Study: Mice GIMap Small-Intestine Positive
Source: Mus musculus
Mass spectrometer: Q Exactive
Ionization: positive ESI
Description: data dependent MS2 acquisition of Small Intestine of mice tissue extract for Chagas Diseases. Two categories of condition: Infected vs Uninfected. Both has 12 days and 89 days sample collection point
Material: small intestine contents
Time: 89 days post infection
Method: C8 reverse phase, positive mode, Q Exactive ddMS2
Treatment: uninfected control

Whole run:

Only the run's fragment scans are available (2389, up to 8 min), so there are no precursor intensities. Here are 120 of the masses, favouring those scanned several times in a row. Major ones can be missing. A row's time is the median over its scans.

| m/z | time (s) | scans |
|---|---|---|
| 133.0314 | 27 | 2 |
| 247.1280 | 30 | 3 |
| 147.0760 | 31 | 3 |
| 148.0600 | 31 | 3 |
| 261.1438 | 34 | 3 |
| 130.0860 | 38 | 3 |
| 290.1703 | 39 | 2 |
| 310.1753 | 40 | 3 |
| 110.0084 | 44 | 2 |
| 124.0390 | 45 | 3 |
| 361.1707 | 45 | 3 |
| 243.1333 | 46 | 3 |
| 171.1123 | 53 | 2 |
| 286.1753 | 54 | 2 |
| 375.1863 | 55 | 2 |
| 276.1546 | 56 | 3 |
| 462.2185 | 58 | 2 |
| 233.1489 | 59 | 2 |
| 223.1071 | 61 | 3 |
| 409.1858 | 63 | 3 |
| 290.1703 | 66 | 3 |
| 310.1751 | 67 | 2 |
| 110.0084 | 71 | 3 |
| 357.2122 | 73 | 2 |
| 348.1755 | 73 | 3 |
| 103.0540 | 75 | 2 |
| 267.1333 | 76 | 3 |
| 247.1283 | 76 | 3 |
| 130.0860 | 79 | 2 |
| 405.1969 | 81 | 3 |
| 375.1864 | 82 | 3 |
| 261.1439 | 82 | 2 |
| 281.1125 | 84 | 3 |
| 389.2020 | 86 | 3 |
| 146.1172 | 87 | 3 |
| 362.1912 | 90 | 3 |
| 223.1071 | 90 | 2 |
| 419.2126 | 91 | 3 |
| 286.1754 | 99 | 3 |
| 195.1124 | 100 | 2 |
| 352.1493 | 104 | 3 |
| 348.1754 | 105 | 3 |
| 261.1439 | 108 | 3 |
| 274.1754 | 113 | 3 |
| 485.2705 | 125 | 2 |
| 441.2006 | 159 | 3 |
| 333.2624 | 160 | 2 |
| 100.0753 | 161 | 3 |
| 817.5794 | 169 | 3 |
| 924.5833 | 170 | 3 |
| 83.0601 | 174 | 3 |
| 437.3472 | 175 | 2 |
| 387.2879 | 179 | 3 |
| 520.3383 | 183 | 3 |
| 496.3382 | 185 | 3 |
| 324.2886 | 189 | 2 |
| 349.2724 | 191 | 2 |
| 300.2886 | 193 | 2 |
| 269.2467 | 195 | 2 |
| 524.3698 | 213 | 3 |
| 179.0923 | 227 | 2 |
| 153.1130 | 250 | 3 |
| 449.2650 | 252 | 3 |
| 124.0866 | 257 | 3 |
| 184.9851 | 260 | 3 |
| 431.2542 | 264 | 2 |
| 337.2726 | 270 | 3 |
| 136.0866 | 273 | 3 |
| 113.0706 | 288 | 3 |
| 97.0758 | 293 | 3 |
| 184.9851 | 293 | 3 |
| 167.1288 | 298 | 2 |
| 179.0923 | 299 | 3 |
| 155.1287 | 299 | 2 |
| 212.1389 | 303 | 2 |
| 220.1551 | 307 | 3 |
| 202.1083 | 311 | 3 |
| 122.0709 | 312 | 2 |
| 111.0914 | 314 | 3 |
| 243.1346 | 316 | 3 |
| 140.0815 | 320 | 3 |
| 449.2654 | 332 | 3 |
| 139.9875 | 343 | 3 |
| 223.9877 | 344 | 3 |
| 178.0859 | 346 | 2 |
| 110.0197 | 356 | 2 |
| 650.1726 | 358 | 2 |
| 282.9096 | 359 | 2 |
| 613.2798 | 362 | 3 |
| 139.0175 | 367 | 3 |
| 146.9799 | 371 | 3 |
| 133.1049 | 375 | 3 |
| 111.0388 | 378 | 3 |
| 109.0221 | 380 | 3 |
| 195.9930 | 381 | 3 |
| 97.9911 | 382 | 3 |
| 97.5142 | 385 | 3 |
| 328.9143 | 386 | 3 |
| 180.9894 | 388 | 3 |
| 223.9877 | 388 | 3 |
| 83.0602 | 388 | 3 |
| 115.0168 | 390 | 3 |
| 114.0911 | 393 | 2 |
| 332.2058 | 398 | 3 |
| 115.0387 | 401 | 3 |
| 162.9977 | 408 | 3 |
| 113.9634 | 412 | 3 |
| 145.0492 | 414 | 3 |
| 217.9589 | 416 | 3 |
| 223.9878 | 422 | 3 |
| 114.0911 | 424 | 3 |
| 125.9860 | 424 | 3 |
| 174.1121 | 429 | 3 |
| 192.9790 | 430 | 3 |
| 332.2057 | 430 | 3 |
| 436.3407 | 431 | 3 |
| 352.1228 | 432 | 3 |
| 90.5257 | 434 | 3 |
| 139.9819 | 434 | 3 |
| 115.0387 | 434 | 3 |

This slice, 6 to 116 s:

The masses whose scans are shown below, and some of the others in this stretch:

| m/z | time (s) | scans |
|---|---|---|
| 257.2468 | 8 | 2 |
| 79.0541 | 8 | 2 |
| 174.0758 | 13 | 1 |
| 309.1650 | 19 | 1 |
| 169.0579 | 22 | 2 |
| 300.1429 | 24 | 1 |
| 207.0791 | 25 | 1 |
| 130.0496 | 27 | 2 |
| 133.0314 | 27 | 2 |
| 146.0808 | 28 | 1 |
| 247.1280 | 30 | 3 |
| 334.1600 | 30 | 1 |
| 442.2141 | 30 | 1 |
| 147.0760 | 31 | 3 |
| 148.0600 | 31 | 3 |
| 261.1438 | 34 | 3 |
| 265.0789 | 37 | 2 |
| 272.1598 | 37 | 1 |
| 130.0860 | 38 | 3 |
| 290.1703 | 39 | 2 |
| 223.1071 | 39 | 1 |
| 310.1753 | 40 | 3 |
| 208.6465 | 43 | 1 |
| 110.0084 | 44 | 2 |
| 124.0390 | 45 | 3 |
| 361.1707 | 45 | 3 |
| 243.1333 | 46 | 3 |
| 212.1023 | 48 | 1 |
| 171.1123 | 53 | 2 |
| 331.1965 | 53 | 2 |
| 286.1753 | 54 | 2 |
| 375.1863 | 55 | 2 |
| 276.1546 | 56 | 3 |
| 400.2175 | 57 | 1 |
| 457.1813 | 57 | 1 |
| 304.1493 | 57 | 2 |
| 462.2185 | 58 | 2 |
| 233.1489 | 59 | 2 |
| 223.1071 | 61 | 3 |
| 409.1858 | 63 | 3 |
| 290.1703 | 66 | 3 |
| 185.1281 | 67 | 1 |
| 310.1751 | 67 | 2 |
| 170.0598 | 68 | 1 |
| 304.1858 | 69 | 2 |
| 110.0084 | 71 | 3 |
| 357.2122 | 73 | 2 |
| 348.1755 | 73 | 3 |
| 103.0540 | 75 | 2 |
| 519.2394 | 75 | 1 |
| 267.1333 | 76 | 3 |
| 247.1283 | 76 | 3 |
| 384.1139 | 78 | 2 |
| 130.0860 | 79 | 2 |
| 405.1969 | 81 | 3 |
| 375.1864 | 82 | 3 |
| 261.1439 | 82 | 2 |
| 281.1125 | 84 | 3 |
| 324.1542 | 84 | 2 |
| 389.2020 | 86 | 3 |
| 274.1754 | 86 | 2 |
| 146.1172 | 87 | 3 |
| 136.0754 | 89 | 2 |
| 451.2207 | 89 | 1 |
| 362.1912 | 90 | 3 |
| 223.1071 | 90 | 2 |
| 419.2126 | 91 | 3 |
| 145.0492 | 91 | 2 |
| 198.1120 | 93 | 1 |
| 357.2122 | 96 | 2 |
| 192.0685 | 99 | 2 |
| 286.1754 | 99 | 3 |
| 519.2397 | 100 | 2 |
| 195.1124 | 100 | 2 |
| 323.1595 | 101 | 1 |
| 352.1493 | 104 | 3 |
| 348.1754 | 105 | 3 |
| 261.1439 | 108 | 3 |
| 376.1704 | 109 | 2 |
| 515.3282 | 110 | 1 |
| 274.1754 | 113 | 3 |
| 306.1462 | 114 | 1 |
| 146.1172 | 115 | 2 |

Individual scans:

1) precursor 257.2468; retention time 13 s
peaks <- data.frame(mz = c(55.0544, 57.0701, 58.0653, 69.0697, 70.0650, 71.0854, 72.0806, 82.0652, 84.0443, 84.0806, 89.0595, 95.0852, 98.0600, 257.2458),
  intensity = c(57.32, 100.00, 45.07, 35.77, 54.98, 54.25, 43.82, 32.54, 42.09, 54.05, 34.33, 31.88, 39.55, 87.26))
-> Fragments with one fitting formula: 89.0595 C4H9O2+, 71.0854 C5H11+, 69.0697 C5H9+, 57.0701 C4H9+, 55.0544 C4H7+. Often a marker: 89.0595 (polyethylene glycol unit); isomers are possible. No formula scored well. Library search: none.

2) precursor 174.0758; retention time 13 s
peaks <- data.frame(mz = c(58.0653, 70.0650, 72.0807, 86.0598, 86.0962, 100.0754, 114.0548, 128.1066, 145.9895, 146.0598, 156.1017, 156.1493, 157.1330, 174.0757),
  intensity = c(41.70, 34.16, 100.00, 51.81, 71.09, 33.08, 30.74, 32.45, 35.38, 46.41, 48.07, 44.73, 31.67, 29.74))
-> Ion formula C7H12NO4+; adduct and structure open.
Possible structures for C7H11NO4 [M+H]+ (probability): 0.05 CC(=O)C(=O)NCCCC(=O)O (in silico); 0.04 2-(2-oxobutanoylamino)propanoic acid, CCC(=O)C(=O)NC(C)C(=O)O; 0.04 4-amino-5,6-dioxoheptanoic acid, CC(=O)C(=O)C(N)CCC(=O)O; 0.87 other
Peak formulas, by exact mass: 174.0757 precursor; 114.0548 C5H8NO2+ (loss of C2H4O2); 100.0754 C5H10NO+ (loss of C2H2O3); 86.0962 C5H12N+ (loss of C2O4); 86.0598 C4H8NO+ (loss of C3H4O3); 72.0807 C4H10N+; 70.0650 C4H8N+; 58.0653 C3H8N+

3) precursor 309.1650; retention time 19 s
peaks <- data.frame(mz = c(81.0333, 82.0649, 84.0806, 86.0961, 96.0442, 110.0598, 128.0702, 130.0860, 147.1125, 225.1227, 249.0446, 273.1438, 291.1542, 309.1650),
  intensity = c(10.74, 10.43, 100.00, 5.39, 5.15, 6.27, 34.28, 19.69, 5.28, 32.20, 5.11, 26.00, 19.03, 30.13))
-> Formula C12H24N2O7, ion [M+H]+. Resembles fructosyl-lysine (NC(CCCCNCC(=O)C(O)C(O)C(O)CO)C(=O)O) but not peak for peak; possibly an isomer. Belongs to Organic acids and derivatives / Carboxylic acids and derivatives.
Peak formulas, by exact mass: 309.1650 precursor; 291.1542 C12H23N2O6+ (loss of H2O); 273.1438 C12H21N2O5+ (loss of 2 H2O); 225.1227 C11H17N2O3+; 147.1125 C6H15N2O2+; 130.0860 C6H12NO2+; 128.0702 C6H10NO2+; 110.0598 C6H8NO+; 96.0442 C5H6NO+; 84.0806 C5H10N+; 82.0649 C5H8N+; 81.0333 C5H5O+

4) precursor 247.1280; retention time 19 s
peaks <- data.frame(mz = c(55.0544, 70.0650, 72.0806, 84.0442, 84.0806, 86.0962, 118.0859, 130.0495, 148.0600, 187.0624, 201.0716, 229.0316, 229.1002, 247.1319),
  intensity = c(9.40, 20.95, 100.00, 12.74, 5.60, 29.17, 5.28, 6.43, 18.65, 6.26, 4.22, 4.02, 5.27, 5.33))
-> C10H18N2O5, [M+H]+: Val-Glu or an isomer (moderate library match). CC(C)C(N)C(=O)NC(CCC(=O)O)C(=O)O.
Peak formulas, by exact mass: 148.0600 C5H10NO4+ (loss of C5H9NO); 130.0495 C5H8NO3+; 84.0442 C4H6NO+; 72.0806 C4H10N+; 55.0544 C4H7+

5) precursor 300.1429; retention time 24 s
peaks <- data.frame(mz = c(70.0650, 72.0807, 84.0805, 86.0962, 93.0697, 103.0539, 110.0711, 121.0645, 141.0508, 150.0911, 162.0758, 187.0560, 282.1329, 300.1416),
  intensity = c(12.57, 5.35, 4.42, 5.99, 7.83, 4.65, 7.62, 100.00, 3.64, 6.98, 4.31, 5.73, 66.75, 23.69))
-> Likely formula C14H21NO6 ([M+H]+, ion C14H22NO6+).
Possible structures for C14H21NO6 [M+H]+ (probability): 0.06 Oc1ccc(CCNCC2(O)OCC(O)C(O)C2O)cc1 (in silico); 0.05 OCC1OC(O)(CNCCc2ccc(O)cc2)C(O)C1O (in silico); 0.89 other
Peak formulas, by exact mass: 300.1416 precursor; 282.1329 C14H20NO5+ (loss of H2O); 162.0758 C6H12NO4+; 150.0911 C9H12NO+; 121.0645 C8H9O+; 103.0539 C8H7+; 93.0697 C7H9+; 86.0962 C5H12N+; 84.0805 C5H10N+; 72.0807 C4H10N+; 70.0650 C4H8N+

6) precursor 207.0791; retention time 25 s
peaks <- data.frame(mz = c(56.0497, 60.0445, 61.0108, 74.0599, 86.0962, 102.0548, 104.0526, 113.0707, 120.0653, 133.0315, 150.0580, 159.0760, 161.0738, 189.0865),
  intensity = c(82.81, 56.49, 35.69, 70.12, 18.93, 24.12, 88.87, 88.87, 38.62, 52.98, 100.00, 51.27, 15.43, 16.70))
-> Level 3: C7H14N2O3S | [M+H]+ | Glycyl-dl-methionine or isomer | CSCCC(NC(=O)CN)C(=O)O.
Peak formulas, by exact mass: 161.0738 C6H13N2OS+ (loss of CH2O2); 159.0760 C6H11N2O3+ (loss of CH4S); 150.0580 C5H12NO2S+ (loss of C2H3NO); 133.0315 C5H9O2S+ (loss of C2H6N2O); 113.0707 C5H9N2O+ (loss of C2H6O2S); 104.0526 C4H10NS+; 102.0548 C4H8NO2+; 86.0962 C5H12N+; 74.0599 C3H8NO+; 61.0108 C2H5S+; 60.0445 C2H6NO+; 56.0497 C3H6N+

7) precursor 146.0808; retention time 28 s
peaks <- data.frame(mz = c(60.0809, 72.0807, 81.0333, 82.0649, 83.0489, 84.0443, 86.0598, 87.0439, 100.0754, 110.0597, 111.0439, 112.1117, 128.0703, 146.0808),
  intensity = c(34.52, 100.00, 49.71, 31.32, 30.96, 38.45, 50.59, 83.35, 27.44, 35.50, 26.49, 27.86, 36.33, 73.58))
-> Ion formula C6H12NO3+; adduct and structure open.
Peak formulas, by exact mass: 146.0808 precursor; 128.0703 C6H10NO2+ (loss of H2O); 111.0439 C6H7O2+ (loss of H2O + NH3); 110.0597 C6H8NO+ (loss of 2 H2O); 100.0754 C5H10NO+ (loss of CH2O2); 87.0439 C4H7O2+ (loss of C2H5NO); 86.0598 C4H8NO+ (loss of C2H4O2); 84.0443 C4H6NO+ (loss of C2H6O2); 83.0489 C5H7O+ (loss of CH5NO2); 82.0649 C5H8N+ (loss of CH2O2 + H2O); 81.0333 C5H5O+; 72.0807 C4H10N+ (loss of C2H2O3); 60.0809 C3H10N+ (loss of C3H2O3)

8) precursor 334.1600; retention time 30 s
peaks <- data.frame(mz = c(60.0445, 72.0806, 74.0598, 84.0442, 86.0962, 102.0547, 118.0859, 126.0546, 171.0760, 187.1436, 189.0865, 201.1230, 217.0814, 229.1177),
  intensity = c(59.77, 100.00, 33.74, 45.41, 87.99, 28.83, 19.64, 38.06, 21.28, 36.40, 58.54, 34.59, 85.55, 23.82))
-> Likely formula C13H23N3O7 ([M+H]+, ion C13H24N3O7+).
Possible structures for C13H23N3O7 [M+H]+ (probability): 0.11 Ser-Glu-Val, CC(C)C(NC(=O)C(CCC(=O)O)NC(=O)C(N)CO)C(=O)O; 0.03 Glu-Val-Ser, CC(C)C(NC(=O)C(N)CCC(=O)O)C(=O)NC(CO)C(=O)O; 0.86 other
Peak formulas, by exact mass: 229.1177 C10H17N2O4+; 217.0814 C8H13N2O5+; 201.1230 C9H17N2O3+; 189.0865 C7H13N2O4+; 187.1436 C9H19N2O2+; 171.0760 C7H11N2O3+; 126.0546 C6H8NO2+; 118.0859 C5H12NO2+; 102.0547 C4H8NO2+; 86.0962 C5H12N+; 84.0442 C4H6NO+; 74.0598 C3H8NO+; 72.0806 C4H10N+; 60.0445 C2H6NO+

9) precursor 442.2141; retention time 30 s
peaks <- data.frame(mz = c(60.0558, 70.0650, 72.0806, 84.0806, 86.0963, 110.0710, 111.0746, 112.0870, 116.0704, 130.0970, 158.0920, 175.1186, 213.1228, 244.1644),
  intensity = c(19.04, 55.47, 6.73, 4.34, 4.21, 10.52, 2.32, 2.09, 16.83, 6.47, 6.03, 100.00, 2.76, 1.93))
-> Ion formula probably C16H28N9O6+. Another ion of the same compound would help confirm this.
Peak formulas, by exact mass: 175.1186 C6H15N4O2+; 158.0920 C6H12N3O2+; 130.0970 C5H12N3O+; 116.0704 C5H10NO2+; 110.0710 C5H8N3+; 86.0963 C5H12N+; 84.0806 C5H10N+; 72.0806 C4H10N+; 70.0650 C4H8N+

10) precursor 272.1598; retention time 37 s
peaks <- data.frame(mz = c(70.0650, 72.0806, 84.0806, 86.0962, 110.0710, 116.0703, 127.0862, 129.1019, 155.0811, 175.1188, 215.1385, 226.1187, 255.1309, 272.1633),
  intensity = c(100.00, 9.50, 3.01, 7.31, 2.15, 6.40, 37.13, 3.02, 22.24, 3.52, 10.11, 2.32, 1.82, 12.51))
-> Ion formula C12H22N3O4+; adduct and structure open. Likely class: Polypeptides.
Peak formulas, by exact mass: 215.1385 C10H19N2O3+ (loss of C2H3NO); 155.0811 C7H11N2O2+; 127.0862 C6H11N2O+; 116.0703 C5H10NO2+; 86.0962 C5H12N+; 72.0806 C4H10N+; 70.0650 C4H8N+

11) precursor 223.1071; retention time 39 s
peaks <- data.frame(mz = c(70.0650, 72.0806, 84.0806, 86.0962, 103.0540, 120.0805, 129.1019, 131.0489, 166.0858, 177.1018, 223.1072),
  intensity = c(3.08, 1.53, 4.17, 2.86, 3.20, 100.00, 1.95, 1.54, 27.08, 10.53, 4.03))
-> Ion formula C11H15N2O3+; adduct and structure open. Likely class: Carboxylic acids and derivatives. Possibly formed in the source.
Peak formulas, by exact mass: 223.1072 precursor; 177.1018 C10H13N2O+ (loss of CH2O2); 166.0858 C9H12NO2+ (loss of C2H3NO); 120.0805 C8H10N+; 84.0806 C5H10N+

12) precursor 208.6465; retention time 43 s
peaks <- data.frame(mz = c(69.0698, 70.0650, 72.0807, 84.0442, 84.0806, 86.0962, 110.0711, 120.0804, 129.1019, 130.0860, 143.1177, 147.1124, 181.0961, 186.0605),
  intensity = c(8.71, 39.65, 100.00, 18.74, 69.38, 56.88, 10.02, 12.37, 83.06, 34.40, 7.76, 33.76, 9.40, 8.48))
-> No formula scored well. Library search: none.

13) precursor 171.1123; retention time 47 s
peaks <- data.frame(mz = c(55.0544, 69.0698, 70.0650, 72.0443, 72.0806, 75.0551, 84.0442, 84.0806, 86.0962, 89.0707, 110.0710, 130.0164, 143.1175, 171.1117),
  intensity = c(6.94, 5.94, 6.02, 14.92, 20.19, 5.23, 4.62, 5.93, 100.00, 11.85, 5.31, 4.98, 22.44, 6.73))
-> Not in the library, but it fragments like Gly-Ile (CCC(C)C(NC(=O)CN)C(=O)O) offset by -18.0106 = -H2O. Ion formula C8H15N2O2+. The link is tentative.
Peak formulas, by exact mass: 171.1117 precursor; 143.1175 C7H15N2O+ (loss of CO); 86.0962 C5H12N+ (loss of C3H3NO2); 84.0806 C5H10N+ (loss of C3H5NO2); 84.0442 C4H6NO+ (loss of C4H9NO); 75.0551 C2H7N2O+ (loss of C6H8O); 72.0806 C4H10N+ (loss of C4H5NO2); 70.0650 C4H8N+; 69.0698 C5H9+; 55.0544 C4H7+

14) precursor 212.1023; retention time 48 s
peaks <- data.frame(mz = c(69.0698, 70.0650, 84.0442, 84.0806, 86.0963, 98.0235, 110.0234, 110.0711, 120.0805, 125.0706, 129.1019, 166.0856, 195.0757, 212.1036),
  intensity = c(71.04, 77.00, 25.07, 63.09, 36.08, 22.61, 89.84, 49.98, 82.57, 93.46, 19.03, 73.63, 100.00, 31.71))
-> Likely formula C9H13N3O3 ([M+H]+, ion C9H14N3O3+). Likely class: Carboxylic acids and derivatives.
Peak formulas, by exact mass: 212.1036 precursor; 195.0757 C9H11N2O3+ (loss of NH3); 129.1019 C6H13N2O+ (loss of C3HNO2); 125.0706 C6H9N2O+ (loss of C3H5NO2); 120.0805 C8H10N+ (loss of CH4N2O3); 110.0711 C5H8N3+; 110.0234 C5H4NO2+; 98.0235 C4H4NO2+; 86.0963 C5H12N+; 84.0806 C5H10N+; 84.0442 C4H6NO+; 70.0650 C4H8N+; 69.0698 C5H9+

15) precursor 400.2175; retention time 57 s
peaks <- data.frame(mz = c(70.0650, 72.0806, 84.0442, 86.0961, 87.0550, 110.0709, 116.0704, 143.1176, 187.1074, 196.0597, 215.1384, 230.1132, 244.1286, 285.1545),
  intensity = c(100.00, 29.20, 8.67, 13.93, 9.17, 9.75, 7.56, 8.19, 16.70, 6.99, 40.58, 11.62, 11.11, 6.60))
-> Likely formula C17H29N5O6 ([M+H]+, ion C17H30N5O6+).
Peak formulas, by exact mass: 285.1545 C12H21N4O4+; 244.1286 C10H18N3O4+; 230.1132 C9H16N3O4+; 215.1384 C10H19N2O3+; 196.0597 C9H10NO4+; 187.1074 C8H15N2O3+; 143.1176 C7H15N2O+; 116.0704 C5H10NO2+; 110.0709 C5H8N3+; 87.0550 C3H7N2O+; 86.0961 C5H12N+; 84.0442 C4H6NO+; 72.0806 C4H10N+; 70.0650 C4H8N+

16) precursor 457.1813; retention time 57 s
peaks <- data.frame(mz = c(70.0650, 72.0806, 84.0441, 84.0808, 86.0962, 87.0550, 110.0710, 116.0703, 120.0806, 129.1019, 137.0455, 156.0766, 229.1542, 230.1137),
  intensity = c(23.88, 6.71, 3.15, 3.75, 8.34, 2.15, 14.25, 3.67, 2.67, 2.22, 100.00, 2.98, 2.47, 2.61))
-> Best formula C21H24N6O6 as [M+H]+; not identified further.
Peak formulas, by exact mass: 137.0455 C5H5N4O+; 110.0710 C5H8N3+; 86.0962 C5H12N+; 72.0806 C4H10N+; 70.0650 C4H8N+

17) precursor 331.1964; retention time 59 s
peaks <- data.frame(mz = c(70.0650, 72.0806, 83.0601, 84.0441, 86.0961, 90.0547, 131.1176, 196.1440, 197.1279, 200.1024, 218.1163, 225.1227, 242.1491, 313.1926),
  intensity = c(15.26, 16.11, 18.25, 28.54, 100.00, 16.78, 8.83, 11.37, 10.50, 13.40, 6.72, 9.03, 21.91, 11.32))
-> Likely formula C14H26N4O5 ([M+H]+, ion C14H27N4O5+).
Possible structures for C14H26N4O5 [M+H]+ (probability): 0.16 Gln-Leu-Ala, CC(C)CC(NC(=O)C(N)CCC(N)=O)C(=O)NC(C)C(=O)O; 0.06 Gln-Ile-Ala, CCC(C)C(NC(=O)C(N)CCC(N)=O)C(=O)NC(C)C(=O)O; 0.78 other
Peak formulas, by exact mass: 242.1491 C11H20N3O3+ (loss of C3H7NO2); 225.1227 C11H17N2O3+; 218.1163 C13H16NO2+; 200.1024 C8H14N3O3+; 197.1279 C10H17N2O2+; 196.1440 C10H18N3O+; 131.1176 C6H15N2O+; 90.0547 C3H8NO2+; 86.0961 C5H12N+; 84.0441 C4H6NO+; 83.0601 C4H7N2+; 72.0806 C4H10N+; 70.0650 C4H8N+

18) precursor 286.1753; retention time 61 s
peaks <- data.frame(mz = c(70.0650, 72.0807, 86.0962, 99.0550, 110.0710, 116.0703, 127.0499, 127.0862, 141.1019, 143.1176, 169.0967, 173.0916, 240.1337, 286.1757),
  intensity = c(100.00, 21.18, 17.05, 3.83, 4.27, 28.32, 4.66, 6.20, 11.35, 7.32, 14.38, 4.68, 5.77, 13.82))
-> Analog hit: Pro-ile | CCC(C)C(NC(=O)C1CCCN1)C(=O)O | [M+H]+ | delta +57.0215 | +C2H3NO. Ion C13H24N3O4+, neutral C13H23N3O4. The formula is firmer than the structure.
Peak formulas, by exact mass: 286.1757 precursor; 240.1337 C11H18N3O3+ (loss of C2H6O); 173.0916 C7H13N2O3+; 143.1176 C7H15N2O+; 141.1019 C7H13N2O+; 127.0862 C6H11N2O+; 116.0703 C5H10NO2+; 110.0710 C5H8N3+; 86.0962 C5H12N+; 72.0807 C4H10N+; 70.0650 C4H8N+

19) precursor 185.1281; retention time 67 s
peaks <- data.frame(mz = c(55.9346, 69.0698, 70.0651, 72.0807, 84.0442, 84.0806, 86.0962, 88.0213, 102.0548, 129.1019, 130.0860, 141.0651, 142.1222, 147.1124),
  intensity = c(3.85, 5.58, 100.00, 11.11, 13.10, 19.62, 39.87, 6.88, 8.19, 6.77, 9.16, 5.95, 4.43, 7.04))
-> Ion formula C9H17N2O2+; adduct and structure open. Possibly formed in the source.
Peak formulas, by exact mass: 147.1124 C6H15N2O2+ (loss of C3H2); 142.1222 C8H16NO+ (loss of HNCO); 141.0651 C6H9N2O2+ (loss of C3H8); 130.0860 C6H12NO2+ (loss of C3H5N); 129.1019 C6H13N2O+ (loss of C3H4O); 102.0548 C4H8NO2+ (loss of C5H9N); 86.0962 C5H12N+ (loss of C4H5NO2); 84.0806 C5H10N+; 84.0442 C4H6NO+; 72.0807 C4H10N+; 70.0651 C4H8N+; 69.0698 C5H9+

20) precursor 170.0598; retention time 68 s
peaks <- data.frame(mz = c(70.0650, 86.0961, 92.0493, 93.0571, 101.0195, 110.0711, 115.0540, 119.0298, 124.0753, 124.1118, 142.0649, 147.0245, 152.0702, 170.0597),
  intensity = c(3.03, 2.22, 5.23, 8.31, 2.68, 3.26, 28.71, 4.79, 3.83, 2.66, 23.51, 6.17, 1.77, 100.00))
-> Ion formula C11H8NO+; adduct and structure open.
Peak formulas, by exact mass: 170.0597 precursor; 142.0649 C10H8N+ (loss of CO); 115.0540 C9H7+ (loss of C2HNO)

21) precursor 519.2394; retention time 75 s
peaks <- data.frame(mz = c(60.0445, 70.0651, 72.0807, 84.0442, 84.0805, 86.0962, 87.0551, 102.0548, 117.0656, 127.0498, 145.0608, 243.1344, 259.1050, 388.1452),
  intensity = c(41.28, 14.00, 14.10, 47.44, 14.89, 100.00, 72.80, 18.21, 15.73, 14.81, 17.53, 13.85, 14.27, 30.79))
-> Likely formula C20H34N6O10 ([M+H]+, ion C20H35N6O10+).
Peak formulas, by exact mass: 388.1452 C14H22N5O8+; 243.1344 C12H15N6+; 145.0608 C5H9N2O3+; 127.0498 C5H7N2O2+; 117.0656 C4H9N2O2+; 102.0548 C4H8NO2+; 87.0551 C3H7N2O+; 86.0962 C5H12N+; 84.0805 C5H10N+; 84.0442 C4H6NO+; 72.0807 C4H10N+; 70.0651 C4H8N+; 60.0445 C2H6NO+

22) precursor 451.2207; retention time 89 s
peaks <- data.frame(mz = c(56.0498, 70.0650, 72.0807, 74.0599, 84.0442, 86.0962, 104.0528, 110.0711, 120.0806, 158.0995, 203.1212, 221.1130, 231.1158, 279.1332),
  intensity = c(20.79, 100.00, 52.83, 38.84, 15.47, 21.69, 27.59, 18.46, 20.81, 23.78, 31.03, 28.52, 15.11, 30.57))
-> Likely formula C18H34N4O7S ([M+H]+, ion C18H35N4O7S+). Likely class: Carboxylic acids and derivatives.
Possible structures for C18H34N4O7S [M+H]+ (probability): 0.21 CSCCC(N)C(=O)NC(C(=O)NC(C(=O)NC(C(=O)O)C(C)O)C(C)O)C(C)C (in silico); 0.79 other
Peak formulas, by exact mass: 221.1130 C8H17N2O5+; 203.1212 C9H19N2OS+; 158.0995 C8H16NS+; 120.0806 C8H10N+; 110.0711 C5H8N3+; 104.0528 C4H10NS+; 86.0962 C5H12N+; 84.0442 C4H6NO+; 74.0599 C3H8NO+; 72.0807 C4H10N+; 70.0650 C4H8N+; 56.0498 C3H6N+

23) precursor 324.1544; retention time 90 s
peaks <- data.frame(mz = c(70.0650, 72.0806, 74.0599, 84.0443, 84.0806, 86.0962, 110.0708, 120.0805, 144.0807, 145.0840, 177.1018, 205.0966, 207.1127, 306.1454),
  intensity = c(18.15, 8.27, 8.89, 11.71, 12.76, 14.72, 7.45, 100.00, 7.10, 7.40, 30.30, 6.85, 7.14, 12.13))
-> Likely formula C15H21N3O5 ([M+H]+, ion C15H22N3O5+).
Possible structures for C15H21N3O5 [M+H]+ (probability): 0.30 Gly-Phe-Thr, CC(O)C(NC(=O)C(Cc1ccccc1)NC(=O)CN)C(=O)O; 0.70 other
Peak formulas, by exact mass: 207.1127 C11H15N2O2+; 205.0966 C11H13N2O2+; 177.1018 C10H13N2O+; 144.0807 C10H10N+; 120.0805 C8H10N+; 110.0708 C5H8N3+; 86.0962 C5H12N+; 84.0806 C5H10N+; 84.0443 C4H6NO+; 74.0599 C3H8NO+; 72.0806 C4H10N+; 70.0650 C4H8N+

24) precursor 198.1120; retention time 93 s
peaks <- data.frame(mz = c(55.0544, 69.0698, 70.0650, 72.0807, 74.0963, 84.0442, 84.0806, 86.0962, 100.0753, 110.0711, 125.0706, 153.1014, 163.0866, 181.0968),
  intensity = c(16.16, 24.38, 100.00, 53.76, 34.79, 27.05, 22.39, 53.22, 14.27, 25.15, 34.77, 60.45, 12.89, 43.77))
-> Ion formula C10H16NO3+; adduct and structure open.
Peak formulas, by exact mass: 100.0753 C5H10NO+ (loss of C5H6O2); 86.0962 C5H12N+; 84.0806 C5H10N+; 84.0442 C4H6NO+; 74.0963 C4H12N+; 72.0807 C4H10N+; 70.0650 C4H8N+; 69.0698 C5H9+; 55.0544 C4H7+

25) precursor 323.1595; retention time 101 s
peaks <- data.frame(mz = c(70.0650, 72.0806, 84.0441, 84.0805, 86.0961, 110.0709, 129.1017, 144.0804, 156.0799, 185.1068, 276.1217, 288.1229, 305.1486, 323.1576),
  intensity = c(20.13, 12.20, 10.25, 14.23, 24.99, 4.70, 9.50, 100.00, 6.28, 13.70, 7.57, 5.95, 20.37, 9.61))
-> Likely formula C16H22N2O5 ([M+H]+, ion C16H23N2O5+).
Peak formulas, by exact mass: 323.1576 precursor; 305.1486 C16H21N2O4+ (loss of H2O); 288.1229 C16H18NO4+ (loss of H2O + NH3); 276.1217 C15H18NO4+ (loss of CH5NO); 185.1068 C12H13N2+; 156.0799 C11H10N+; 144.0804 C10H10N+; 129.1017 C6H13N2O+; 86.0961 C5H12N+; 84.0805 C5H10N+; 84.0441 C4H6NO+; 72.0806 C4H10N+; 70.0650 C4H8N+

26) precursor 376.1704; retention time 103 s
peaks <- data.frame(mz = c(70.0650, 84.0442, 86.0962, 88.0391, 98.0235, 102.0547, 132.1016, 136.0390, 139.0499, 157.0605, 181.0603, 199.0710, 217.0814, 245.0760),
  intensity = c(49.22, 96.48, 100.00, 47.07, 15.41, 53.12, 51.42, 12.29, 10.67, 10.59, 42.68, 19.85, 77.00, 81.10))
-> Likely formula C15H25N3O8 ([M+H]+, ion C15H26N3O8+).
Possible structures for C15H25N3O8 [M+H]+ (probability): 0.10 Asp-Glu-Leu, CC(C)CC(NC(=O)C(CCC(=O)O)NC(=O)C(N)CC(=O)O)C(=O)O; 0.07 Asp-Glu-Ile, CCC(C)C(NC(=O)C(CCC(=O)O)NC(=O)C(N)CC(=O)O)C(=O)O; 0.04 Glu-Asp-Ile, CCC(C)C(NC(=O)C(CC(=O)O)NC(=O)C(N)CCC(=O)O)C(=O)O; 0.79 other
Peak formulas, by exact mass: 245.0760 C9H13N2O6+; 217.0814 C8H13N2O5+; 199.0710 C8H11N2O4+; 181.0603 C8H9N2O3+; 157.0605 C6H9N2O3+; 139.0499 C6H7N2O2+; 136.0390 C7H6NO2+; 132.1016 C6H14NO2+; 102.0547 C4H8NO2+; 98.0235 C4H4NO2+; 88.0391 C3H6NO2+; 86.0962 C5H12N+; 84.0442 C4H6NO+; 70.0650 C4H8N+

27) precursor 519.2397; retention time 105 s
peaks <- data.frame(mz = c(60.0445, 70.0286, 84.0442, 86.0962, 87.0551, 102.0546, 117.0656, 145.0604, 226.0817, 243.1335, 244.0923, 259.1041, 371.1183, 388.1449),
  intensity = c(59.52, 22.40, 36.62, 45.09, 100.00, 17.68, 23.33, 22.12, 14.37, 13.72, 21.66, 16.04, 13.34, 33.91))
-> Likely formula C20H34N6O10 ([M+H]+, ion C20H35N6O10+).
Peak formulas, by exact mass: 388.1449 C14H22N5O8+; 371.1183 C14H19N4O8+; 244.0923 C9H14N3O5+; 243.1335 C11H19N2O4+; 226.0817 C9H12N3O4+; 145.0604 C5H9N2O3+; 117.0656 C4H9N2O2+; 102.0546 C4H8NO2+; 87.0551 C3H7N2O+; 86.0962 C5H12N+; 84.0442 C4H6NO+; 70.0286 C3H4NO+; 60.0445 C2H6NO+

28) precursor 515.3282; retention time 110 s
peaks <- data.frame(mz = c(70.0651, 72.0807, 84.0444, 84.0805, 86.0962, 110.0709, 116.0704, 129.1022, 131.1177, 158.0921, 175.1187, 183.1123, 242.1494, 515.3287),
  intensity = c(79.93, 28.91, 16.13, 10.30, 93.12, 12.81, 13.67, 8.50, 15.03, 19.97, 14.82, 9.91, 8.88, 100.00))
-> Ion formula probably C22H43N8O6+.
Peak formulas, by exact mass: 515.3287 precursor; 242.1494 C11H20N3O3+; 183.1123 C9H15N2O2+; 175.1187 C6H15N4O2+; 158.0921 C6H12N3O2+; 131.1177 C6H15N2O+; 129.1022 C6H13N2O+; 116.0704 C5H10NO2+; 110.0709 C5H8N3+; 86.0962 C5H12N+; 84.0805 C5H10N+; 84.0444 C4H6NO+; 72.0807 C4H10N+; 70.0651 C4H8N+

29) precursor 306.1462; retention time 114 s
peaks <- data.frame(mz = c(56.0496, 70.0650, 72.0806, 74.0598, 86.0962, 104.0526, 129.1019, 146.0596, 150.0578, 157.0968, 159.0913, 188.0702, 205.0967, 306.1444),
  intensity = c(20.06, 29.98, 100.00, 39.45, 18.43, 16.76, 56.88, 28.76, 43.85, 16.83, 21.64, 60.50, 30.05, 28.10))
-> Likely formula C12H23N3O4S ([M+H]+, ion C12H24N3O4S+).
Possible structures for C12H23N3O4S [M+H]+ (probability): 0.41 Val-Gly-Met, CSCCC(NC(=O)CNC(=O)C(N)C(C)C)C(=O)O; 0.59 other
Peak formulas, by exact mass: 306.1444 precursor; 205.0967 C11H13N2O2+; 159.0913 C10H11N2+; 157.0968 C7H13N2O2+; 150.0578 C5H12NO2S+; 146.0596 C9H8NO+; 129.1019 C6H13N2O+; 104.0526 C4H10NS+; 86.0962 C5H12N+; 74.0598 C3H8NO+; 72.0806 C4H10N+; 70.0650 C4H8N+; 56.0496 C3H6N+

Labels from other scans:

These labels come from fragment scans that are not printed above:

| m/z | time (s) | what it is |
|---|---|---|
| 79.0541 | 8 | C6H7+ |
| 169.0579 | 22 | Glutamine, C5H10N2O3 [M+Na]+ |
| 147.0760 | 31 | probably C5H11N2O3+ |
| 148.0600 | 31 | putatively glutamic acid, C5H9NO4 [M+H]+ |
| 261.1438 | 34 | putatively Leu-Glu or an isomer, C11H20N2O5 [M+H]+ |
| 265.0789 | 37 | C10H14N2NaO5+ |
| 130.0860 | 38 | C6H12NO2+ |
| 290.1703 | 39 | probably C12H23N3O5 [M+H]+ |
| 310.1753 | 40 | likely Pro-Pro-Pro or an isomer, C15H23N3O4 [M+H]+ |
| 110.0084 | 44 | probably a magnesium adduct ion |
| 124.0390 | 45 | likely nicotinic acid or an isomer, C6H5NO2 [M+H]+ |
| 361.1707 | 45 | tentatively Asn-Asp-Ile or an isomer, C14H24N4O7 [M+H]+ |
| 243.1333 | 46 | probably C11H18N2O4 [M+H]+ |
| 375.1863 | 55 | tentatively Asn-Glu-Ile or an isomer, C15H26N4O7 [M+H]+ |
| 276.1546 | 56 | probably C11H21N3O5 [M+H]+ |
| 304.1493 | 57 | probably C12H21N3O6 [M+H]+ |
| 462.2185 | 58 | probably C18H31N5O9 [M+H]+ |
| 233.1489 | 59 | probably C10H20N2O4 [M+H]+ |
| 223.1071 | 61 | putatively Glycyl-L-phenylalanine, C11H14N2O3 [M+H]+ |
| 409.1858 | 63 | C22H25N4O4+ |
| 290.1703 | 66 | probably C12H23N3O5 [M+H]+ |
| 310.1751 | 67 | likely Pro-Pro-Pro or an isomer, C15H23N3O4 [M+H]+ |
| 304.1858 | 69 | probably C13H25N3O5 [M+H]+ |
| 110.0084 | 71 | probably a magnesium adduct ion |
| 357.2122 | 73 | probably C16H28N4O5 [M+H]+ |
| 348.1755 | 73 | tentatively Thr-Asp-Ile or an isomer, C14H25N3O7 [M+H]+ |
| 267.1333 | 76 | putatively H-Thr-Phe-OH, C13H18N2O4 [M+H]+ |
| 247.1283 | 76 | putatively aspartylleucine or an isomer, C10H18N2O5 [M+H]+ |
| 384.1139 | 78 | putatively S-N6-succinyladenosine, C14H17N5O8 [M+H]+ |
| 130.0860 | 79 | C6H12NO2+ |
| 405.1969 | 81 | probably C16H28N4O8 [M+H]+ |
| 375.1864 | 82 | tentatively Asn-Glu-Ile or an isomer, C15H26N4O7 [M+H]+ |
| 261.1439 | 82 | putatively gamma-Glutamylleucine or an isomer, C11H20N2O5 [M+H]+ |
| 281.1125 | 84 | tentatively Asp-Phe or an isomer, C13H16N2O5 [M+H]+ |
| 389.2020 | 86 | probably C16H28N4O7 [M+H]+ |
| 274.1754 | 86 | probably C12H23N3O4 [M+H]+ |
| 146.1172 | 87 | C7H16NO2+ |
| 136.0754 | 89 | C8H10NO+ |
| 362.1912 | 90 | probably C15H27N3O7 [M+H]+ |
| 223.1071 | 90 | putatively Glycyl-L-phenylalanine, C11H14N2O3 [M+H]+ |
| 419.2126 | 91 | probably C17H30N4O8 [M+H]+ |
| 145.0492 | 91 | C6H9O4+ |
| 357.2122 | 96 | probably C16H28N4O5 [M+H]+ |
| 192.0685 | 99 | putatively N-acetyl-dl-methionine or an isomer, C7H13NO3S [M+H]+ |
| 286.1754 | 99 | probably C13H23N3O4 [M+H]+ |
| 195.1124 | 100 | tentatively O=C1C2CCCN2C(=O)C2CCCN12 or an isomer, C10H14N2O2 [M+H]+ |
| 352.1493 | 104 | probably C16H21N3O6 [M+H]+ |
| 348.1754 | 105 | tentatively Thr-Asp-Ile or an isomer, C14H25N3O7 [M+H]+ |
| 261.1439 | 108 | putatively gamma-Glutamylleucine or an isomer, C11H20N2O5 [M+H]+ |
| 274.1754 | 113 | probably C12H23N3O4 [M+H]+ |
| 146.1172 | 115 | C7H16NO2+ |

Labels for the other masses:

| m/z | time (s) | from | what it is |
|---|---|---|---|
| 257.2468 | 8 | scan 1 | unknown |
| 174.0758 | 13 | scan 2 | C7H12NO4+ |
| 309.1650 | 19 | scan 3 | tentatively fructosyl-lysine or an isomer, C12H24N2O7 [M+H]+ |
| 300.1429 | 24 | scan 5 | probably C14H21NO6 [M+H]+ |
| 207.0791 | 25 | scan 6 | tentatively Glycyl-dl-methionine or an isomer, C7H14N2O3S [M+H]+ |
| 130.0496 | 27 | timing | probably [M+H-H2O]+ of the molecule that gives 148.0600 (putatively glutamic acid) |
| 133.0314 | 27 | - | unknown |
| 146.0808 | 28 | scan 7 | C6H12NO3+ |
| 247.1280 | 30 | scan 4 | tentatively Val-Glu or an isomer, C10H18N2O5 [M+H]+ |
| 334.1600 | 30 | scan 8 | probably C13H23N3O7 [M+H]+ |
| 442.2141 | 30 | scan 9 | tentatively C16H28N9O6+ |
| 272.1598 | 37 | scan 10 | C12H22N3O4+ |
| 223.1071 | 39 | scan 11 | C11H15N2O3+ |
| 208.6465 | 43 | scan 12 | unknown |
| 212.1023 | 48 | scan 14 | probably C9H13N3O3 [M+H]+ |
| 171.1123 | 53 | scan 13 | C8H15N2O2+ |
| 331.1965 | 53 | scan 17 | probably C14H26N4O5 [M+H]+ |
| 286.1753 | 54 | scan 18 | probably C13H23N3O4 [M+H]+ |
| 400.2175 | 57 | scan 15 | probably C17H29N5O6 [M+H]+ |
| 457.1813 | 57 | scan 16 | probably C21H24N6O6 [M+H]+ |
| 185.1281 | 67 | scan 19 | C9H17N2O2+ |
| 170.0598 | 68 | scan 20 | C11H8NO+ |
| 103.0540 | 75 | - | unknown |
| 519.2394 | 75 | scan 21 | probably C20H34N6O10 [M+H]+ |
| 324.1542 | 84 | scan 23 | probably C15H21N3O5 [M+H]+ |
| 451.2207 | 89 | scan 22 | probably C18H34N4O7S [M+H]+ |
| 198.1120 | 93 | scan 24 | C10H16NO3+ |
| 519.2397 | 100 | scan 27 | probably C20H34N6O10 [M+H]+ |
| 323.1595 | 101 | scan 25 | probably C16H22N2O5 [M+H]+ |
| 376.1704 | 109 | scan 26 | probably C15H25N3O8 [M+H]+ |
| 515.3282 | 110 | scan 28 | tentatively C22H43N8O6+ |
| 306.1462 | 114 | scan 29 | probably C12H23N3O4S [M+H]+ |

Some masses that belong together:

- At 31 s, 2 masses probably come from one molecule, putatively glutamic acid (C5H9NO4): 148.0600 [M+H]+ and 130.0496 [M+H-H2O]+.